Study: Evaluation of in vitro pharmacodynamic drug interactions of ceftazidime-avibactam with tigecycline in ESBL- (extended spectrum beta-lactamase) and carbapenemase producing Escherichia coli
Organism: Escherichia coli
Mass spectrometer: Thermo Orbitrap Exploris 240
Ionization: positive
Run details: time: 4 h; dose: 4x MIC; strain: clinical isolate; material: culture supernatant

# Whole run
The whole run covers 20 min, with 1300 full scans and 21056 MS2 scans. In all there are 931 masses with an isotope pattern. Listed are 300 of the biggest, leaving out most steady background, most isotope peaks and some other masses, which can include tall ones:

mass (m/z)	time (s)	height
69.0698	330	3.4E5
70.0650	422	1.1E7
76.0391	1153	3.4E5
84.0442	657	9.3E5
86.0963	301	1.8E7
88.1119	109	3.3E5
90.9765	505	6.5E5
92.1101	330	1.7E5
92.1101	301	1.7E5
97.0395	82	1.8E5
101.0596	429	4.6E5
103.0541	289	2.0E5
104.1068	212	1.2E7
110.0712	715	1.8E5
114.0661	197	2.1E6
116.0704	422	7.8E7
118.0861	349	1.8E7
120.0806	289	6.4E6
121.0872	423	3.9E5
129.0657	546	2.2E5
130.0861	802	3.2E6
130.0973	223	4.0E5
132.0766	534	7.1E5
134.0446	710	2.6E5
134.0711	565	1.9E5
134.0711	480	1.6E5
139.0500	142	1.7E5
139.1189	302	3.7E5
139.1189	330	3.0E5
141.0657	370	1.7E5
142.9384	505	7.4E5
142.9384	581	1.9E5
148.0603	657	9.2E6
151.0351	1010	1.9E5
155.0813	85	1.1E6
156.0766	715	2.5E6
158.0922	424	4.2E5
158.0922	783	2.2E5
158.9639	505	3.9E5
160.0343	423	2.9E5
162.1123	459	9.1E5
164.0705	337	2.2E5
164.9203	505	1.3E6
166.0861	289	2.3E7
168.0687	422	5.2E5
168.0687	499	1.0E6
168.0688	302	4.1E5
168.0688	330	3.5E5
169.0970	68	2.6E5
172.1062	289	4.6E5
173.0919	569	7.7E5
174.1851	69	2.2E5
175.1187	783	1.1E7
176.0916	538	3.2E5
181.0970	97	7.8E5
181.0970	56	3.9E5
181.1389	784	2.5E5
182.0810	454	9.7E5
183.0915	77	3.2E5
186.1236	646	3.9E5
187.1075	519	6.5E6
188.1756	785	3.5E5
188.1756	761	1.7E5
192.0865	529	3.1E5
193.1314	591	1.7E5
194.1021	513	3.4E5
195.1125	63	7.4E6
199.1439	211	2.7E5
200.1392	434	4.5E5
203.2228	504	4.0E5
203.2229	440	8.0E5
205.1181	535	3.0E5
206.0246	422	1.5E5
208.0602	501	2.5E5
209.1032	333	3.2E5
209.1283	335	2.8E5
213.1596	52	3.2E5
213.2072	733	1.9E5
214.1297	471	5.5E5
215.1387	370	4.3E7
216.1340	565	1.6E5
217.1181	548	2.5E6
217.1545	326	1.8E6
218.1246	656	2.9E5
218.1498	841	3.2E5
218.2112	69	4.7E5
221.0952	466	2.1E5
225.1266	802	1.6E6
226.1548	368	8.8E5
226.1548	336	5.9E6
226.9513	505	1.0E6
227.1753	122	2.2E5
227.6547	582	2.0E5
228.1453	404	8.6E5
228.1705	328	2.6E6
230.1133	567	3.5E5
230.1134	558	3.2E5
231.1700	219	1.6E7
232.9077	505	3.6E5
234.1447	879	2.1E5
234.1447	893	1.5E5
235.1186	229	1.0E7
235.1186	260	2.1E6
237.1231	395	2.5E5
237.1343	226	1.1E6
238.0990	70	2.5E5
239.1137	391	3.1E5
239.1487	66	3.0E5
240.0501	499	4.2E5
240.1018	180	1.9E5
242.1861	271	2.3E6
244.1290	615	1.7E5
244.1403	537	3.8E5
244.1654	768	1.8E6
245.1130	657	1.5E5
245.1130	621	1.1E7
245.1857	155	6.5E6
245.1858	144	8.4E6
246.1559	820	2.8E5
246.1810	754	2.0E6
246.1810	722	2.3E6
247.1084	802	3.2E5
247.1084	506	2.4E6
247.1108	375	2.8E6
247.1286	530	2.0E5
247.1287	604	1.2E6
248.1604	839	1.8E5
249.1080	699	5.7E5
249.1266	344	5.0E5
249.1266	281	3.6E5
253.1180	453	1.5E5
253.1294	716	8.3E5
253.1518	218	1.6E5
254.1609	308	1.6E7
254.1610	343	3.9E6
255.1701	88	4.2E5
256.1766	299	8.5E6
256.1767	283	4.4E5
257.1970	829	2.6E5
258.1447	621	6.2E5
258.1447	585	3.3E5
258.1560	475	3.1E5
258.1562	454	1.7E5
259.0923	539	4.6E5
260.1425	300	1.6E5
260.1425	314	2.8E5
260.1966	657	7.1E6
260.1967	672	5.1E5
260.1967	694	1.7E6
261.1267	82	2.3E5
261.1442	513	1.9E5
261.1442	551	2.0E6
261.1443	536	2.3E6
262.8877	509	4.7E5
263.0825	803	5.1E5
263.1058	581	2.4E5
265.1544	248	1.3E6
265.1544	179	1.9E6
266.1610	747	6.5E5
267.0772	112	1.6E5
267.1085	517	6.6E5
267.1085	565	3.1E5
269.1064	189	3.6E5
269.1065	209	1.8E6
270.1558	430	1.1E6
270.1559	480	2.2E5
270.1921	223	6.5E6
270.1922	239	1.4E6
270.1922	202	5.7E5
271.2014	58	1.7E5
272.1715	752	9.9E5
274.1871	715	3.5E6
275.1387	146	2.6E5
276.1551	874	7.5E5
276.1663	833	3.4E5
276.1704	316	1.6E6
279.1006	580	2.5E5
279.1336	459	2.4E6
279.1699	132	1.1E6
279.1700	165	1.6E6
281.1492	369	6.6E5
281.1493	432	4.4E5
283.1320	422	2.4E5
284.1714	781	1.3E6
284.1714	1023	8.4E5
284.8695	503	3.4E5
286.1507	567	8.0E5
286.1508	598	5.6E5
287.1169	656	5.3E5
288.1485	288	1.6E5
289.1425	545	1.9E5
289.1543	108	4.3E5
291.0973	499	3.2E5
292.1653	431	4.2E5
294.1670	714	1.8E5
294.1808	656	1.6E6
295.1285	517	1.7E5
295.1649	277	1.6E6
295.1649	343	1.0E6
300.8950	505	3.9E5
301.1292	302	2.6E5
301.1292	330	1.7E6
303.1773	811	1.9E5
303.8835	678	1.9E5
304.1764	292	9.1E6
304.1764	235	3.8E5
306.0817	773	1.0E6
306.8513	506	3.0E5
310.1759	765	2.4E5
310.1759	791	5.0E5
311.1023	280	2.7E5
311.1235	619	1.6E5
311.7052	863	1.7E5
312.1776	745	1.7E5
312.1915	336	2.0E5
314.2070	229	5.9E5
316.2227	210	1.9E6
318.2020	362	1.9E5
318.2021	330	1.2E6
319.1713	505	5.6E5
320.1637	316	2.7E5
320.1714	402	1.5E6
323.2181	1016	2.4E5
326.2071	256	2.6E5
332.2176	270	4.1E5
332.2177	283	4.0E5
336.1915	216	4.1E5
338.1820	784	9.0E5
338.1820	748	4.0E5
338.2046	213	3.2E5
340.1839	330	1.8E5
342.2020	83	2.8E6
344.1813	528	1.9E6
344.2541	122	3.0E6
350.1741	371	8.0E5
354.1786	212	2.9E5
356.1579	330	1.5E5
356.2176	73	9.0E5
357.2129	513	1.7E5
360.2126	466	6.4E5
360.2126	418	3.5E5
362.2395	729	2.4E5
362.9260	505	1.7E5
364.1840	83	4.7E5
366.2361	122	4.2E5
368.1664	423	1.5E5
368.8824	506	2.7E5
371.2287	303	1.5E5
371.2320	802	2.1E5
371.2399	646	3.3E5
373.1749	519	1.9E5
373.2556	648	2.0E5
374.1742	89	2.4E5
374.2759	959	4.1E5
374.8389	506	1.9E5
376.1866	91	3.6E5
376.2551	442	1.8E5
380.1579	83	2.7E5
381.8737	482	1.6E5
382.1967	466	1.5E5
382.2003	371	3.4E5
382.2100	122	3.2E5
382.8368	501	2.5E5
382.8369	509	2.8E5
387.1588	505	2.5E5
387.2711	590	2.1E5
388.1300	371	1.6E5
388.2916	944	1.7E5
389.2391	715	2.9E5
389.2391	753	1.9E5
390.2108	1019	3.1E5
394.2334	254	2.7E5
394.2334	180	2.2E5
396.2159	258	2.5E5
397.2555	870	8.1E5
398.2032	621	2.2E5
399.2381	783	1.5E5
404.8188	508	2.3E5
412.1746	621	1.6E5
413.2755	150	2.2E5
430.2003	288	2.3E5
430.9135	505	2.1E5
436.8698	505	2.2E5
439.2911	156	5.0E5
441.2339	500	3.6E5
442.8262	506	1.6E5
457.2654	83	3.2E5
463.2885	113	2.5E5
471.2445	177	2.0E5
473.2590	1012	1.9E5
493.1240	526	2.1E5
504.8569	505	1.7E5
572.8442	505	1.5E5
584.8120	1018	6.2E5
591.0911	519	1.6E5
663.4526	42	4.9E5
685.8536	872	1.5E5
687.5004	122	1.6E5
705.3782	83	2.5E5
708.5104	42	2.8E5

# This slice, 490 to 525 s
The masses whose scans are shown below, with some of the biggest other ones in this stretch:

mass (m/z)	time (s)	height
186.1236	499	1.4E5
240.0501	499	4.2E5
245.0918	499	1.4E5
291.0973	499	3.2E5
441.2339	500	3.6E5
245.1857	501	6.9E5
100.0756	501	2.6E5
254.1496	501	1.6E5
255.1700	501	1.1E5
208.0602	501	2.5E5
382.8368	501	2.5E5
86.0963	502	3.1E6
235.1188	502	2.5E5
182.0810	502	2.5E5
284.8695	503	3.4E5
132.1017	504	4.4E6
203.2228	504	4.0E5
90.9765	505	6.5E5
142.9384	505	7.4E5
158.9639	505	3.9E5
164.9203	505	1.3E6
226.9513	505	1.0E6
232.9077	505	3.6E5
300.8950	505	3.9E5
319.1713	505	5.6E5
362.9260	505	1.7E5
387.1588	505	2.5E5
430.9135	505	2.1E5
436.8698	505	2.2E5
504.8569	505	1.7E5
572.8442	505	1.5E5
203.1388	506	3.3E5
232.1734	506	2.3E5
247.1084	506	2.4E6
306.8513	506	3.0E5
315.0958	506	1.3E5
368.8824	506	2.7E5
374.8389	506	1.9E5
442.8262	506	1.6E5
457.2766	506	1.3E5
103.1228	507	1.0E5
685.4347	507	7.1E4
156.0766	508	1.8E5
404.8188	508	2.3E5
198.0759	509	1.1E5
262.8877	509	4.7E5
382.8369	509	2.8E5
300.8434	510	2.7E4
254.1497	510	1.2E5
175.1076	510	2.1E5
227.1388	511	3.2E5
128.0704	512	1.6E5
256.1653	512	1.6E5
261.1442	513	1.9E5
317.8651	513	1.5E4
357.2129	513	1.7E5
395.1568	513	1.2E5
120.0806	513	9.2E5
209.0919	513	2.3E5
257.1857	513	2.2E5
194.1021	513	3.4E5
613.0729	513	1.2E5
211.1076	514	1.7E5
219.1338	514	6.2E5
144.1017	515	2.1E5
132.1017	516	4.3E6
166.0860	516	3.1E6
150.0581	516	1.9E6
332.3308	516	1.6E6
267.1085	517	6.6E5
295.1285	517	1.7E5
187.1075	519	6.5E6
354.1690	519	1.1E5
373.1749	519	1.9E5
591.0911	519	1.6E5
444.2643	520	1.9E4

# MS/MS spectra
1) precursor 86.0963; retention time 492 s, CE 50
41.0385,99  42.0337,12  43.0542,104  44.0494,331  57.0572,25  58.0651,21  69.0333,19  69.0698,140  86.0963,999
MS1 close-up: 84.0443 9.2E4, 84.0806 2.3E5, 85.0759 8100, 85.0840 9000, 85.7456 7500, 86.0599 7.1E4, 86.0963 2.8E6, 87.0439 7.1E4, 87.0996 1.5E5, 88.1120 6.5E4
The ion is C5H12N+. May be an in-source fragment.
Annotated peaks:
41.0385 = C3H5+ loss of C2H7N
43.0542 = C3H7+ loss of C2H5N
44.0494 = C2H6N+ loss of C3H6
58.0651 = C3H8N+ loss of C2H4
69.0698 = C5H9+ loss of NH3
86.0963 = C5H12N+ (precursor)

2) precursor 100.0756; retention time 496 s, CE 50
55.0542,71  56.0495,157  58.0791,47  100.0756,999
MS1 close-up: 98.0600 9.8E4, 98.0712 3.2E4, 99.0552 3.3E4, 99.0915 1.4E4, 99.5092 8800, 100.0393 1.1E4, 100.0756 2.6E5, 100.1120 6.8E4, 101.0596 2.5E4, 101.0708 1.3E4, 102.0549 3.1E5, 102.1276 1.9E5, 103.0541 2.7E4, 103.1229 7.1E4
The ion is C5H10NO+.
Annotated peaks:
55.0542 = C4H7+ loss of CH3NO
56.0495 = C3H6N+ loss of C2H4O
100.0756 = C5H10NO+ (precursor)

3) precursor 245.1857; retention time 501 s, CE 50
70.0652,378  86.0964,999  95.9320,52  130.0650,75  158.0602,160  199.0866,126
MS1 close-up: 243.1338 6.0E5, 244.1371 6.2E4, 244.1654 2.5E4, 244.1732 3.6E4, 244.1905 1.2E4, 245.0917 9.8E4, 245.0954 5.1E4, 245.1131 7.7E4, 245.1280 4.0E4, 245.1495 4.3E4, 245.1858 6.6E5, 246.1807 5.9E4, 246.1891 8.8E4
Ion formula probably C12H25N2O3+. Class: Carboxylic acids and derivatives.
Annotated peaks:
70.0652 = C4H8N+ loss of C8H17NO3
86.0964 = C5H12N+ loss of C7H13NO3
130.0650 = C9H8N+

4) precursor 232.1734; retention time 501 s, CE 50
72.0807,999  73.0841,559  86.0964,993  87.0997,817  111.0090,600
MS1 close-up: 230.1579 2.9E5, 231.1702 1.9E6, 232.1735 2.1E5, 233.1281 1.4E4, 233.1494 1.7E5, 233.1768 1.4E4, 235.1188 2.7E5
[M+H]+ of C11H22N2O3; a weak lead is ValylIsoleucine, CCC(C)C(NC(=O)C(N)C(C)C)C(=O)O or something close to it. Class: Carboxylic acids and derivatives. What was isolated is the M+1 isotope of that ion.

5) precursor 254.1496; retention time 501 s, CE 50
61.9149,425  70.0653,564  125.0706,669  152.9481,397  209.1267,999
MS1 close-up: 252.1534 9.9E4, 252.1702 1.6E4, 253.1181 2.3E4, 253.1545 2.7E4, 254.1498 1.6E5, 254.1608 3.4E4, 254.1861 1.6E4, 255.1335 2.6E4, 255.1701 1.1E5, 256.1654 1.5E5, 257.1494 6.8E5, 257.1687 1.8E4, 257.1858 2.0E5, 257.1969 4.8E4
The ion is C12H20N3O3+. Another ion of the same compound would help confirm this.

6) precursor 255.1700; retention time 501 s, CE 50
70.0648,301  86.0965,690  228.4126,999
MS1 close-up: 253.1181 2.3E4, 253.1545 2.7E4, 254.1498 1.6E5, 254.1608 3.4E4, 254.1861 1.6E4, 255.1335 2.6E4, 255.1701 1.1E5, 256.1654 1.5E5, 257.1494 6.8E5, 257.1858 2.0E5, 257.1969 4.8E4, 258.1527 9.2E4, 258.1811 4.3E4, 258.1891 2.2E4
Ion formula probably C13H23N2O3+. Much of the strong signal is not assigned to this ion.

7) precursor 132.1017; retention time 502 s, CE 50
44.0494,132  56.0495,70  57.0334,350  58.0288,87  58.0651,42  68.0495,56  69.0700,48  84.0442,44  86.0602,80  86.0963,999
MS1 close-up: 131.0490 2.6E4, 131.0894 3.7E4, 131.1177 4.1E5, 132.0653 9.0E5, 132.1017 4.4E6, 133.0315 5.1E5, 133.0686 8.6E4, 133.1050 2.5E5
Likely Leucine, CC(C)CC(N)C(=O)O or a close isomer (C6H13NO2, [M+H]+).
Annotated peaks:
44.0494 = C2H6N+ loss of C4H8O2
56.0495 = C3H6N+ loss of C3H8O2
57.0334 = C3H5O+ loss of C3H9NO
58.0288 = C2H4NO+ loss of C4H10O
58.0651 = C3H8N+ loss of C3H6O2
68.0495 = C4H6N+
69.0700 = C5H9+ loss of CH5NO2
84.0442 = C4H6NO+
86.0602 = C4H8NO+ loss of C2H6O
86.0963 = C5H12N+ loss of CH2O2

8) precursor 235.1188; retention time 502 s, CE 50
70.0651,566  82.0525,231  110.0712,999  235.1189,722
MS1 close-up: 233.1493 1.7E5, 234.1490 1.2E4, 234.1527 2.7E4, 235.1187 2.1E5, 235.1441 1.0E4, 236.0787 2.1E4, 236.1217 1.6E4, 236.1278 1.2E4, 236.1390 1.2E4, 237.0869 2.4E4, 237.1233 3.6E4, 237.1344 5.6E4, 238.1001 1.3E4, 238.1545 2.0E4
Likely Cyclo(his-pro), O=C1C(Cc2cnc[nH]2)N=C(O)C2CCCN12 (C11H14N4O2, [M+H]+).
Possible structures for C11H14N4O2 [M+H]+ (probability):
Cyclo(his-pro), O=C1C(Cc2cnc[nH]2)N=C(O)C2CCCN12 (0.85)
something else (0.15)
Annotated peaks:
70.0651 = C4H8N+ pyrrolinium (proline/pyrrolidine immonium)
110.0712 = C5H8N3+ histidine immonium
235.1189 = C11H15N4O2+ (precursor)

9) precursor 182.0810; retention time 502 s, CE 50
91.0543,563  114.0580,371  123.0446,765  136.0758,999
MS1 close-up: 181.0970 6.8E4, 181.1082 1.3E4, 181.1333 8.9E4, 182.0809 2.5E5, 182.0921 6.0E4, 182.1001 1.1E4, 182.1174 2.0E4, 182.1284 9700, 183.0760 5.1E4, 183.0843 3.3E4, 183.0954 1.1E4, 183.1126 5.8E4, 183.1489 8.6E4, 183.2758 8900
Likely formula C9H11NO3 ([M+H]+, ion C9H12NO3+).
Possible structures for C9H11NO3 [M+H]+ (probability):
3-Hydroxyphenylalanine, NC(Cc1cccc(O)c1)C(=O)O (0.26)
Tyrosine, NC(Cc1ccc(O)cc1)C(=O)O (0.24)
o-Tyrosine, NC(Cc1ccccc1O)C(=O)O (0.03)
something else (0.47)
Annotated peaks:
91.0543 = C7H7+ loss of C2H5NO3
123.0446 = C7H7O2+ loss of C2H5NO
136.0758 = C8H10NO+ loss of CH2O2

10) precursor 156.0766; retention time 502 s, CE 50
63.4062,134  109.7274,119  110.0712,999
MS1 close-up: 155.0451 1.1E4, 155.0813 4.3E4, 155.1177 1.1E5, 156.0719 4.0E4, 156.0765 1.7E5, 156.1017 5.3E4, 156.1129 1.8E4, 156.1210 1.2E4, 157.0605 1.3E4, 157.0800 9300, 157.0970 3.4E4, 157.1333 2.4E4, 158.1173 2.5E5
The ion is C6H10N3O2+. A better scan would help confirm this.
Annotated peaks:
110.0712 = C5H8N3+ loss of CH2O2

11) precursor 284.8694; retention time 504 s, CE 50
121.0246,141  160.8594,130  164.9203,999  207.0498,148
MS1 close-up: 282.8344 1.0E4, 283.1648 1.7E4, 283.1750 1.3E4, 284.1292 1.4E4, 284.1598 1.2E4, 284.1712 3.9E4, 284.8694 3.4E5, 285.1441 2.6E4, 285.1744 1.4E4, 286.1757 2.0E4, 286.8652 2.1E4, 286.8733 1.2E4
Likely inorganic or metal-containing ion.

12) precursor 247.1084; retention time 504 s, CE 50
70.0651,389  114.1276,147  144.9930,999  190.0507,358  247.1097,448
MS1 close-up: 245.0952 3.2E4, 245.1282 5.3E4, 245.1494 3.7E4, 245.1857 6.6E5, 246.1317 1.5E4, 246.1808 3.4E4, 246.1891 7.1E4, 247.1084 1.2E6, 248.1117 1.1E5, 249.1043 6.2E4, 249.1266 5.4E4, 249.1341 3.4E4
The ion is C8H20N2NaO3S+. Another ion of the same compound would help confirm this.
Annotated peaks:
70.0651 = C4H8N+
114.1276 = C7H16N+ loss of CH4NNaO3S
144.9930 = C3H6NaO3S+ loss of C5H14N2
190.0507 = C5H13NNaO3S+ loss of C3H7N
247.1097 = C8H20N2NaO3S+ (precursor)

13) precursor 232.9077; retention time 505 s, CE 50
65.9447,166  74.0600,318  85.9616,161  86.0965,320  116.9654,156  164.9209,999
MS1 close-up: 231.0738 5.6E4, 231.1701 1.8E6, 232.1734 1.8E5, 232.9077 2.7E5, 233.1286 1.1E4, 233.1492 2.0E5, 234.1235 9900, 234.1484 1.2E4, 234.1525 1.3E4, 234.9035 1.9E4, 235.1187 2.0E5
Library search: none. Formula: undetermined.

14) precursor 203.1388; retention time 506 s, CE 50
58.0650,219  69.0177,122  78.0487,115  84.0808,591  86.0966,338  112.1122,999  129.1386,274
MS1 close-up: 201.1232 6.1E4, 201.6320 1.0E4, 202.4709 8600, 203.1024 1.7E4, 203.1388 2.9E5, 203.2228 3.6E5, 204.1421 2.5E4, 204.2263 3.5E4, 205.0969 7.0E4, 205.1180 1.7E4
Likely formula C9H18N2O3 ([M+H]+, ion C9H19N2O3+). The spectrum may be mixed.
Annotated peaks:
58.0650 = C3H8N+ loss of C6H11NO3
84.0808 = C5H10N+ loss of C4H9NO3
86.0966 = C5H12N+ loss of C4H7NO3
112.1122 = C7H14N+ loss of C2H5NO3
129.1386 = C7H17N2+ loss of C2H2O3

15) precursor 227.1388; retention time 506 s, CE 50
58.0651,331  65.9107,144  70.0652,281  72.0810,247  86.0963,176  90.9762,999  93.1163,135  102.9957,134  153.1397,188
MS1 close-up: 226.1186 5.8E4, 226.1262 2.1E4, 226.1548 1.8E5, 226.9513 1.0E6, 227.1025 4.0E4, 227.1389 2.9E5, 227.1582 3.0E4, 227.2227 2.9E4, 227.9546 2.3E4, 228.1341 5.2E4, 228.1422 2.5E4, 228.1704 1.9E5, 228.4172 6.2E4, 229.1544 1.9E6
The ion is C11H19N2O3+. A better scan would help confirm this. Much of the strong signal is not assigned to this ion. The spectrum may be mixed.

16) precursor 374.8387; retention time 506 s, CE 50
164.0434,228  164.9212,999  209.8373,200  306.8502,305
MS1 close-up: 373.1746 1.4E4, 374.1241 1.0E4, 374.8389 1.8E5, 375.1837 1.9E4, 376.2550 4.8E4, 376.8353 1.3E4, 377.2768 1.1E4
Likely inorganic or metal-containing ion.

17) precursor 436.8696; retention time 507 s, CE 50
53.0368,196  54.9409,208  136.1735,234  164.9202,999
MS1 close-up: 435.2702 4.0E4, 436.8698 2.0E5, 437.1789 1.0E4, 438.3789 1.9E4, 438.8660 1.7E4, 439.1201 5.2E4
Likely inorganic or metal-containing ion.

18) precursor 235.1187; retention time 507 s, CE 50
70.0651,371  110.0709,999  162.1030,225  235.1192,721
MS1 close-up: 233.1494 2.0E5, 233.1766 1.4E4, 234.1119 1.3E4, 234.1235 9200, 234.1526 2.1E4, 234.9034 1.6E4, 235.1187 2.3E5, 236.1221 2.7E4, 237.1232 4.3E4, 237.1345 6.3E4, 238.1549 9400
Likely Cyclo(his-pro), O=C1C(Cc2cnc[nH]2)N=C(O)C2CCCN12 (C11H14N4O2, [M+H]+).
Possible structures for C11H14N4O2 [M+H]+ (probability):
Cyclo(his-pro), O=C1C(Cc2cnc[nH]2)N=C(O)C2CCCN12 (0.84)
something else (0.16)
Annotated peaks:
70.0651 = C4H8N+ pyrrolinium (proline/pyrrolidine immonium)
110.0709 = C5H8N3+ histidine immonium
162.1030 = C9H12N3+ loss of C2H3NO2
235.1192 = C11H15N4O2+ (precursor)

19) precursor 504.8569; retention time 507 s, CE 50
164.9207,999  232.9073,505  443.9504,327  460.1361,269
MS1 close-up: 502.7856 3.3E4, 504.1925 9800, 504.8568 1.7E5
Likely inorganic or metal-containing ion.

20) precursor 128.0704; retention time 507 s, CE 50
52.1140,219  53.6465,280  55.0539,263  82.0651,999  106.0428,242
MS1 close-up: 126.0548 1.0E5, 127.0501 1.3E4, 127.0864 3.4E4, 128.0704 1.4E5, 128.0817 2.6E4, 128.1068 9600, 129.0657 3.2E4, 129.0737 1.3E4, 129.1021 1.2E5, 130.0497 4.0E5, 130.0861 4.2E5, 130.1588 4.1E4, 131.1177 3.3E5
Likely formula C6H9NO2 ([M+H]+, ion C6H10NO2+).
Possible structures for C6H9NO2 [M+H]+ (probability):
4-Methylene-proline, C=C1CNC(C(=O)O)C1 (0.09)
2,3,4,5-tetrahydropyridine-2-carboxylic acid, O=C(O)C1CCCC=N1 (0.08)
4-methyl-2-pyrroline-5-carboxylic acid, CC1C=CNC1C(=O)O (0.04)
Baikiain, O=C(O)C1CC=CCN1 (0.04)
something else (0.75)
Annotated peaks:
55.0539 = C4H7+ loss of C2H3NO2
82.0651 = C5H8N+ loss of CH2O2

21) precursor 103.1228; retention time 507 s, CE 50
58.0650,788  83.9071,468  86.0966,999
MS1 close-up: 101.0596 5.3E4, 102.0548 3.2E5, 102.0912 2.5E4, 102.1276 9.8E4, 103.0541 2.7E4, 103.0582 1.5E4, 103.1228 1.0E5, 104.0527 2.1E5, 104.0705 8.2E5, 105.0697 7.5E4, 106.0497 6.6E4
Likely formula C5H14N2 ([M+H]+, ion C5H15N2+).
Possible structures for C5H14N2 [M+H]+ (probability):
Dimethylaminopropylamine, CN(C)CCCN (0.25)
2-N'-ethylpropane-2,2-diamine, CCNC(C)(C)N (0.07)
N-Isopropylethylenediamine, CC(C)NCCN (0.07)
something else (0.61)
Annotated peaks:
58.0650 = C3H8N+ loss of C2H7N
86.0966 = C5H12N+ loss of NH3

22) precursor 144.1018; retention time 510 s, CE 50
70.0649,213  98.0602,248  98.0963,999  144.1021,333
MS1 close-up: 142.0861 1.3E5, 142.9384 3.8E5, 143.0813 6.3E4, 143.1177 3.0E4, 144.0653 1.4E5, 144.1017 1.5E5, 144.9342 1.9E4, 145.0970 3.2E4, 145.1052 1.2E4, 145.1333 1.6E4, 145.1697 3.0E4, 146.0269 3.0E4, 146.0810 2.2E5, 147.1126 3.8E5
The ion is C7H14NO2+.
Annotated peaks:
70.0649 = C4H8N+ loss of C3H6O2
98.0602 = C5H8NO+ loss of C2H6O
98.0963 = C6H12N+ loss of CH2O2
144.1021 = C7H14NO2+ (precursor)

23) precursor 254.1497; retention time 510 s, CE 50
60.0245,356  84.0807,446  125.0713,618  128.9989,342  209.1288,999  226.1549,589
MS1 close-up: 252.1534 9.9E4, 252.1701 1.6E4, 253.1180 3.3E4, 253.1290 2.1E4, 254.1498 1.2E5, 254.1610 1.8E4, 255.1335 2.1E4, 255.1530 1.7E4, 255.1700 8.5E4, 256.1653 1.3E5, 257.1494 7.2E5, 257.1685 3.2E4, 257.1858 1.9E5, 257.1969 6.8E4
Ion formula probably C12H20N3O3+.
Annotated peaks:
84.0807 = C5H10N+ loss of C7H10N2O3
125.0713 = C6H9N2O+ loss of C6H11NO2
209.1288 = C11H17N2O2+ loss of CH3NO
226.1549 = C11H20N3O2+ loss of CO

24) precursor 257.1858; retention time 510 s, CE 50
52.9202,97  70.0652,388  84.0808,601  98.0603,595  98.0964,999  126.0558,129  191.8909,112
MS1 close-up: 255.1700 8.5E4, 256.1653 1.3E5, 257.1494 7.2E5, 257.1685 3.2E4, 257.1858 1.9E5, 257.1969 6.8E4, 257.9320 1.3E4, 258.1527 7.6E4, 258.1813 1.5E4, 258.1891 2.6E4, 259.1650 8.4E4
The ion is C13H25N2O3+.
Annotated peaks:
70.0652 = C4H8N+ loss of C9H17NO3
84.0808 = C5H10N+ loss of C8H15NO3
98.0603 = C5H8NO+ loss of C8H17NO2
98.0964 = C6H12N+ loss of C7H13NO3
126.0558 = C6H8NO2+ loss of C7H17NO

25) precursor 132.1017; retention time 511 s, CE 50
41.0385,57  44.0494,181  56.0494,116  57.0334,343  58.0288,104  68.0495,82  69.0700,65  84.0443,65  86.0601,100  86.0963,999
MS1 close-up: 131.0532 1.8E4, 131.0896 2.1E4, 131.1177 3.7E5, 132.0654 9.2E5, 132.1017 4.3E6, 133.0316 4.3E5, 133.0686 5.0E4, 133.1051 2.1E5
The ion is C6H14NO2+.
Annotated peaks:
41.0385 = C3H5+ loss of C3H9NO2
44.0494 = C2H6N+ loss of C4H8O2
56.0494 = C3H6N+ loss of C3H8O2
57.0334 = C3H5O+ loss of C3H9NO
58.0288 = C2H4NO+ loss of C4H10O
68.0495 = C4H6N+
69.0700 = C5H9+ loss of CH5NO2
84.0443 = C4H6NO+
86.0601 = C4H8NO+ loss of C2H6O
86.0963 = C5H12N+ loss of CH2O2

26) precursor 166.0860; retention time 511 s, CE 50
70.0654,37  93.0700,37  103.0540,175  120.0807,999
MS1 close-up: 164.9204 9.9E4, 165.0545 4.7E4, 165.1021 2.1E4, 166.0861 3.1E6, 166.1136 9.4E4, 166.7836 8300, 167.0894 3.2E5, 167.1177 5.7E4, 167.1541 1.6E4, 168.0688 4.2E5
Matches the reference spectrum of Phenylalanine. Formula C9H11NO2, ion [M+H]+, structure NC(Cc1ccccc1)C(=O)O.
Annotated peaks:
93.0700 = C7H9+ loss of C2H3NO2
103.0540 = C8H7+ loss of CH5NO2
120.0807 = C8H10N+ loss of CH2O2

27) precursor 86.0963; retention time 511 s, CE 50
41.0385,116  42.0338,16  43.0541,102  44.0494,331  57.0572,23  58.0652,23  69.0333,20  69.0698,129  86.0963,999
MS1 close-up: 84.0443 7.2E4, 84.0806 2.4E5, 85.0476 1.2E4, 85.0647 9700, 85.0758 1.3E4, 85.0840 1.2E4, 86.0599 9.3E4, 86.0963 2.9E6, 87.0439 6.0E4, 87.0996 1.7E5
The ion is C5H12N+.
Annotated peaks:
41.0385 = C3H5+ loss of C2H7N
42.0338 = C2H4N+ loss of C3H8
43.0541 = C3H7+ loss of C2H5N
44.0494 = C2H6N+ loss of C3H6
58.0652 = C3H8N+ loss of C2H4
69.0698 = C5H9+ loss of NH3
86.0963 = C5H12N+ (precursor)

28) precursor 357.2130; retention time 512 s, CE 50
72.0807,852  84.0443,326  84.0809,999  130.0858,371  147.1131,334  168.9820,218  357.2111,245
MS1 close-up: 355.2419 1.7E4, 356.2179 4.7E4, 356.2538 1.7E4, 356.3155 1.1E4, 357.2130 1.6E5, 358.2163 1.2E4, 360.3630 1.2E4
Likely formula C16H28N4O5 ([M+H]+, ion C16H29N4O5+).
Possible structures (probability):
PyroGlu-Val-Lys, CC(C)C(NC(=O)C1CCC(=O)N1)C(=O)NC(CCCCN)C(=O)O as [M+H]+ (0.49)
glutamylvalyllysine, CC(C)C(NC(=O)C(N)CCC(=O)O)C(=O)NC(CCCCN)C(=O)O as [M+H-H2O]+ (0.10)
something else (0.41)
Annotated peaks:
72.0807 = C4H10N+
84.0443 = C4H6NO+
84.0809 = C5H10N+
130.0858 = C6H12NO2+
147.1131 = C6H15N2O2+
357.2111 = C16H29N4O5+ (precursor)

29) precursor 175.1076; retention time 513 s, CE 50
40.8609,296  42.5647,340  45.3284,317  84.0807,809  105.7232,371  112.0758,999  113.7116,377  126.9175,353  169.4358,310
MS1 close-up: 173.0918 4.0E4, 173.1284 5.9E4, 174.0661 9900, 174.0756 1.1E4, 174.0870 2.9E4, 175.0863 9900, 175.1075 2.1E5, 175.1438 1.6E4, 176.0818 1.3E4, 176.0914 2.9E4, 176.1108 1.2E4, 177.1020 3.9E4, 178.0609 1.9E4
The ion is C7H15N2O3+. Much of the strong signal is not assigned to this ion.

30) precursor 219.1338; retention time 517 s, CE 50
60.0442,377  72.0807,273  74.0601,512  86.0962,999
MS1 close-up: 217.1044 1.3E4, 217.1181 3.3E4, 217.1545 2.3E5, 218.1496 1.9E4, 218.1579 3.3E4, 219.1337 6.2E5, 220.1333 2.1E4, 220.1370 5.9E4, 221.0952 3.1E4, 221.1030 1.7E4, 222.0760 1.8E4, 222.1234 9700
Likely formula C9H18N2O4 ([M+H]+, ion C9H19N2O4+). Class: Carboxylic acids and derivatives.
Possible structures for C9H18N2O4 [M+H]+ (probability):
Leu-Ser, CC(C)CC(N)C(=O)NC(CO)C(=O)O (0.08)
Serylleucine, CC(C)CC(NC(=O)C(N)CO)C(=O)O (0.06)
CC(C)CC(NC(=O)C(O)CN)C(=O)O (0.03)
something else (0.83)
Annotated peaks:
60.0442 = C2H6NO+ loss of C7H13NO3
72.0807 = C4H10N+ loss of C5H9NO4
74.0601 = C3H8NO+ loss of C6H11NO3
86.0962 = C5H12N+ loss of C4H7NO4

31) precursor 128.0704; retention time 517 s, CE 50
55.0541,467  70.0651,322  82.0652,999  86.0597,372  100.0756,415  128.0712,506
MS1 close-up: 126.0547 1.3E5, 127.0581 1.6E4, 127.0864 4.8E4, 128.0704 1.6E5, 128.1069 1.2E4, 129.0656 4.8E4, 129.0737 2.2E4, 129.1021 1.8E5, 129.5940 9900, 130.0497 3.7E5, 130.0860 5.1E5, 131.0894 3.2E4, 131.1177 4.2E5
Likely formula C6H9NO2 ([M+H]+, ion C6H10NO2+).
Annotated peaks:
55.0541 = C4H7+ loss of C2H3NO2
70.0651 = C4H8N+ loss of C2H2O2
82.0652 = C5H8N+ loss of CH2O2
86.0597 = C4H8NO+ loss of C2H2O
100.0756 = C5H10NO+ loss of CO
128.0712 = C6H10NO2+ (precursor)

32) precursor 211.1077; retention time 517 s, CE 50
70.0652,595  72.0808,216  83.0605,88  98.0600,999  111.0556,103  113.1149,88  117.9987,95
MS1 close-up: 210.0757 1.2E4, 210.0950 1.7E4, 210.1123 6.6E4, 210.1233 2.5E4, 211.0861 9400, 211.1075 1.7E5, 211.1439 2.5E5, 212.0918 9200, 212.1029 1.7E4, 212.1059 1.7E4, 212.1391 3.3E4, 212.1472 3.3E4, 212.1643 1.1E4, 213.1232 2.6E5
The ion is C10H15N2O3+.
Annotated peaks:
70.0652 = C4H8N+ loss of C6H7NO3
72.0808 = C4H10N+ loss of C6H5NO3
83.0605 = C4H7N2+ loss of C6H8O3
98.0600 = C5H8NO+ loss of C5H7NO2
111.0556 = C5H7N2O+ loss of C5H8O2

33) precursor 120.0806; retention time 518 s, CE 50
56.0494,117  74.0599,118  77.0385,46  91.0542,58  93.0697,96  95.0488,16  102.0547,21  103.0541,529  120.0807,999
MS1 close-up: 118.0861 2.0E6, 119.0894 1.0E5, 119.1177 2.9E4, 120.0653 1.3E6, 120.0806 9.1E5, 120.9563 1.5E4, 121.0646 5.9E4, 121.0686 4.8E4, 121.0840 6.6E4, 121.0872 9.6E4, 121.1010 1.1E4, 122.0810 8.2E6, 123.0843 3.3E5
The ion is C8H10N+. May be an in-source fragment.
Annotated peaks:
56.0494 = C3H6N+ loss of C5H4
77.0385 = C6H5+ loss of C2H5N
91.0542 = C7H7+ loss of CH3N
93.0697 = C7H9+ loss of HCN
103.0541 = C8H7+ loss of NH3
120.0807 = C8H10N+ (precursor)

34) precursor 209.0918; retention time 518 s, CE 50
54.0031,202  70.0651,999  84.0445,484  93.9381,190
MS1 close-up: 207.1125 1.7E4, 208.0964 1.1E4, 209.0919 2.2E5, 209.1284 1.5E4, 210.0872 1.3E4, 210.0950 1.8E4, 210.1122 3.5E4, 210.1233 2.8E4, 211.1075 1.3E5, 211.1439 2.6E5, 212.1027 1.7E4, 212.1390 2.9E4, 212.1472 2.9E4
The ion is C10H13N2O3+. Class: Carboxylic acids and derivatives.
Annotated peaks:
70.0651 = C4H8N+ loss of C6H5NO3
84.0445 = C4H6NO+ loss of C6H7NO2

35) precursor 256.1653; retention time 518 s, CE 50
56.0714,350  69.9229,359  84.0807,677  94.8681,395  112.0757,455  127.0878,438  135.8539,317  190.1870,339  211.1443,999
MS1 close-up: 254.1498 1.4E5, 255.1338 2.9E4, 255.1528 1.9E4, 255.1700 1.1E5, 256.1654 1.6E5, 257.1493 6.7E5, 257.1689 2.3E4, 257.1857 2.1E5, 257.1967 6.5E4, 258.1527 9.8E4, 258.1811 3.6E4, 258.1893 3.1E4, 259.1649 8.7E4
The ion is C12H22N3O3+. A better scan would help confirm this.

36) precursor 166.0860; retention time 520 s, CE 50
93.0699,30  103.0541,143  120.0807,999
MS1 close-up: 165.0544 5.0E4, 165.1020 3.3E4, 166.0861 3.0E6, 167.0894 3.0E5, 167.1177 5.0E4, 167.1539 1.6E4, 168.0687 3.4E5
[M+H]+, C9H11NO2, NC(Cc1ccccc1)C(=O)O, Phenylalanine [level 2] Isomers are not excluded.
Annotated peaks:
93.0699 = C7H9+ loss of C2H3NO2
103.0541 = C8H7+ loss of CH5NO2
120.0807 = C8H10N+ loss of CH2O2

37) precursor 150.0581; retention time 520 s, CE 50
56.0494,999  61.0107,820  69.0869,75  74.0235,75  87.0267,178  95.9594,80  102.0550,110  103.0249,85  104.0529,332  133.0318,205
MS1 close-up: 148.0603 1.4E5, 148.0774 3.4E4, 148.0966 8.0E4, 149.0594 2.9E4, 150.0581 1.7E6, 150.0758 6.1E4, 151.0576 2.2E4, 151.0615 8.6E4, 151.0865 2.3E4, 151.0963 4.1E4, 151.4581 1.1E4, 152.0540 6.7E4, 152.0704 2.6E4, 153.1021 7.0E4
Methionine, C5H11NO2S, [M+H]+, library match (level 2). SMILES CSCCC(N)C(=O)O.
Annotated peaks:
56.0494 = C3H6N+ loss of C2H6O2S
61.0107 = C2H5S+ loss of C3H7NO2
74.0235 = C2H4NO2+ loss of C3H8S
87.0267 = C4H7S+ loss of CH5NO2
102.0550 = C4H8NO2+ loss of CH4S
104.0529 = C4H10NS+ loss of CH2O2
133.0318 = C5H9O2S+ loss of NH3

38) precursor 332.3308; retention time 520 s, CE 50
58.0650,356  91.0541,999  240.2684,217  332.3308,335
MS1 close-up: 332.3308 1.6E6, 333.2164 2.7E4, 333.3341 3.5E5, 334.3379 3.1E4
The ion is C23H42N+.
Annotated peaks:
58.0650 = C3H8N+
91.0541 = C7H7+
240.2684 = C16H34N+ loss of C7H8
332.3308 = C23H42N+ (precursor)

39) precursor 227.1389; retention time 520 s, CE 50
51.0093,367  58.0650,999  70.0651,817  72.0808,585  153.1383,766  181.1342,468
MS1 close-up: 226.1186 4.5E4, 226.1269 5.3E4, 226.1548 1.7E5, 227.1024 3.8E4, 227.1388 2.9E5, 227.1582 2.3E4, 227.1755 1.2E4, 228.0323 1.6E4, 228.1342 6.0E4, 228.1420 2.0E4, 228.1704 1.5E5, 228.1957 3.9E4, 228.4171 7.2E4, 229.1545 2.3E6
Likely formula C11H18N2O3 ([M+H]+, ion C11H19N2O3+).
Possible structures for C11H18N2O3 [M+H]+ (probability):
cyclo(L-Leu-L-4-Hyp), CC(C)CC1NC(=O)C2CC(O)CN2C1=O (0.12)
CC(C)CC1NC(=O)C2C(O)CCN2C1=O (0.10)
CCC(C)C1NC(=O)C2C(O)CCN2C1=O (0.07)
CCC(C)C1NC(=O)C2CCC(O)N2C1=O (0.04)
Staphyloamide A, CCC(C)C1NC(=O)C2(O)CCCN2C1=O (0.04)
something else (0.63)
Annotated peaks:
58.0650 = C3H8N+ loss of C8H11NO3
70.0651 = C4H8N+ loss of C7H11NO3
72.0808 = C4H10N+ loss of C7H9NO3
153.1383 = C9H17N2+ loss of C2H2O3
181.1342 = C10H17N2O+ loss of CH2O2

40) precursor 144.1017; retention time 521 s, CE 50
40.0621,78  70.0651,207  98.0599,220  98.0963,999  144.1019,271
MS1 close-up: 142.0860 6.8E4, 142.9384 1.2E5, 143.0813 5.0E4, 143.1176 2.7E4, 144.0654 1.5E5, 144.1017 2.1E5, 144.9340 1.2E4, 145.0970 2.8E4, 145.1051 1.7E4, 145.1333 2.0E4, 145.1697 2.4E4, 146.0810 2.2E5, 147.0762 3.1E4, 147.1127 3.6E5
The ion is C7H14NO2+.
Annotated peaks:
70.0651 = C4H8N+ loss of C3H6O2
98.0599 = C5H8NO+ loss of C2H6O
98.0963 = C6H12N+ loss of CH2O2
144.1019 = C7H14NO2+ (precursor)

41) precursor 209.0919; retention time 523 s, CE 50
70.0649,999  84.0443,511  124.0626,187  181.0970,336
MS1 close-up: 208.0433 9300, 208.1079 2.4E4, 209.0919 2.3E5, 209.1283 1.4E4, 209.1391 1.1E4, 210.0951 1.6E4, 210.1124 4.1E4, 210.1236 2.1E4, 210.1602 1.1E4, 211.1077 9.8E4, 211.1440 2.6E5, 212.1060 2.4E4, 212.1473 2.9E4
The ion is C10H13N2O3+.
Possible structures (probability):
1,7-diazatricyclo[7.3.0.03,7]dodecane-2,6,8-trione, O=C1C2CCC(=O)N2C(=O)C2CCCN12 as [M+H]+ (0.21)
Cyclo(Pro-Glu), O=C(O)CCC1NC(=O)C2CCCN2C1=O as [M+H-H2O]+ (0.10)
PyroGlu-Pro, O=C1CCC(C(=O)N2CCCC2C(=O)O)N1 as [M+H-H2O]+ (0.06)
something else (0.63)
Annotated peaks:
70.0649 = C4H8N+ loss of C6H5NO3
84.0443 = C4H6NO+ loss of C6H7NO2
124.0626 = C6H8N2O+•
181.0970 = C9H13N2O2+ loss of CO

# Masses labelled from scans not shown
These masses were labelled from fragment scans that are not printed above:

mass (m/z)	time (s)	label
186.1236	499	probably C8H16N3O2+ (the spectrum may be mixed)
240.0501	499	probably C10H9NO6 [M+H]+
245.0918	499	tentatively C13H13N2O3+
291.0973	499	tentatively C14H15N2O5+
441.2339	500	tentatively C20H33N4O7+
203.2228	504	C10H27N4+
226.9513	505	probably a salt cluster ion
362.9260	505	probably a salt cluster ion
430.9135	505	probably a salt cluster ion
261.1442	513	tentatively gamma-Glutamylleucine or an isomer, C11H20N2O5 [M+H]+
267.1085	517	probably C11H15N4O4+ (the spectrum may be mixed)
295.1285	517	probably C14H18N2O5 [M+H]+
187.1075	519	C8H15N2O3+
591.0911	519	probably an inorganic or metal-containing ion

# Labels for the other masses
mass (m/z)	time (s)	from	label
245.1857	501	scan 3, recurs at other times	tentatively C12H25N2O3+ (perhaps background, or a peak's tail)
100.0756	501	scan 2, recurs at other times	C5H10NO+ (perhaps background, or a peak's tail)
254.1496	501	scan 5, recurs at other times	probably C12H20N3O3+ (perhaps background, or a peak's tail)
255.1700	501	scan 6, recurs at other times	tentatively C13H23N2O3+ (the spectrum may be mixed) (perhaps background, or a peak's tail)
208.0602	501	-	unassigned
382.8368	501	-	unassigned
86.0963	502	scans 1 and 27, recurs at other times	C5H12N+ (perhaps background, or a peak's tail)
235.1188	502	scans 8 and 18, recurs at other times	likely Cyclo(his-pro), C11H14N4O2 [M+H]+ (perhaps background, or a peak's tail)
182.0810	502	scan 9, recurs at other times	probably C9H11NO3 [M+H]+ (perhaps background, or a peak's tail)
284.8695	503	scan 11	probably an inorganic or metal-containing ion
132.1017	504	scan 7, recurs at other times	likely Leucine or an isomer, C6H13NO2 [M+H]+ (perhaps background, or a peak's tail)
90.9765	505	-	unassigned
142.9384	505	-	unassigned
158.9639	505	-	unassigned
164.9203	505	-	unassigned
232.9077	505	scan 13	unassigned
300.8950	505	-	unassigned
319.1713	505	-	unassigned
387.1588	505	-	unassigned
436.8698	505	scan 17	probably an inorganic or metal-containing ion
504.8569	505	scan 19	probably an inorganic or metal-containing ion
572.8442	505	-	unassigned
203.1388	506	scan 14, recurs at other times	probably C9H18N2O3 [M+H]+ (the spectrum may be mixed) (perhaps background, or a peak's tail)
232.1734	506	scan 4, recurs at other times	perhaps an isotope peak of C11H23N2O3+ (perhaps background, or a peak's tail)
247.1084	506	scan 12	probably C8H20N2NaO3S+
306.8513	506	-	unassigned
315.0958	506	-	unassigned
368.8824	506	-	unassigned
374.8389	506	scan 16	probably an inorganic or metal-containing ion
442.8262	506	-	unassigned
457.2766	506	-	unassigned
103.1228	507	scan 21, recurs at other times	probably C5H14N2 [M+H]+ (perhaps background, or a peak's tail)
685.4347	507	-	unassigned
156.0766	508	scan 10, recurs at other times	probably C6H10N3O2+ (perhaps background, or a peak's tail)
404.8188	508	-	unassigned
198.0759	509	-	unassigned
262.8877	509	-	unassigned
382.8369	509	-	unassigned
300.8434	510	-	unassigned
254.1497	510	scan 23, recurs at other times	tentatively C12H20N3O3+ (perhaps background, or a peak's tail)
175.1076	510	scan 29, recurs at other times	probably C7H15N2O3+ (the spectrum may be mixed) (perhaps background, or a peak's tail)
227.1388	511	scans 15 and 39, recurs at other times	probably C11H18N2O3 [M+H]+ (perhaps background, or a peak's tail)
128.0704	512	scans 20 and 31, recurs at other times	probably C6H9NO2 [M+H]+ (perhaps background, or a peak's tail)
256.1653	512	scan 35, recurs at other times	probably C12H22N3O3+ (perhaps background, or a peak's tail)
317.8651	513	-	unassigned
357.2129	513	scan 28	probably C16H28N4O5 [M+H]+
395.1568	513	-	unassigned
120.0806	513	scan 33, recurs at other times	C8H10N+ (perhaps background, or a peak's tail)
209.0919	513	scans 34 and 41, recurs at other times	C10H13N2O3+ (perhaps background, or a peak's tail)
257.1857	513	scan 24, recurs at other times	C13H25N2O3+ (perhaps background, or a peak's tail)
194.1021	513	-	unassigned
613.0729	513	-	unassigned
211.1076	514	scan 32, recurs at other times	C10H15N2O3+ (perhaps background, or a peak's tail)
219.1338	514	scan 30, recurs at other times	probably C9H18N2O4 [M+H]+ (perhaps background, or a peak's tail)
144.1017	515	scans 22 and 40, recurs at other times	C7H14NO2+ (perhaps background, or a peak's tail)
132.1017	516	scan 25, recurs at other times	C6H14NO2+ (perhaps background, or a peak's tail)
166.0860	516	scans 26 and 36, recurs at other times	putatively Phenylalanine, C9H11NO2 [M+H]+ (perhaps background, or a peak's tail)
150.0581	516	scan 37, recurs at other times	putatively Methionine, C5H11NO2S [M+H]+ (perhaps background, or a peak's tail)
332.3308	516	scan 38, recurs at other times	C23H42N+ (perhaps background, or a peak's tail)
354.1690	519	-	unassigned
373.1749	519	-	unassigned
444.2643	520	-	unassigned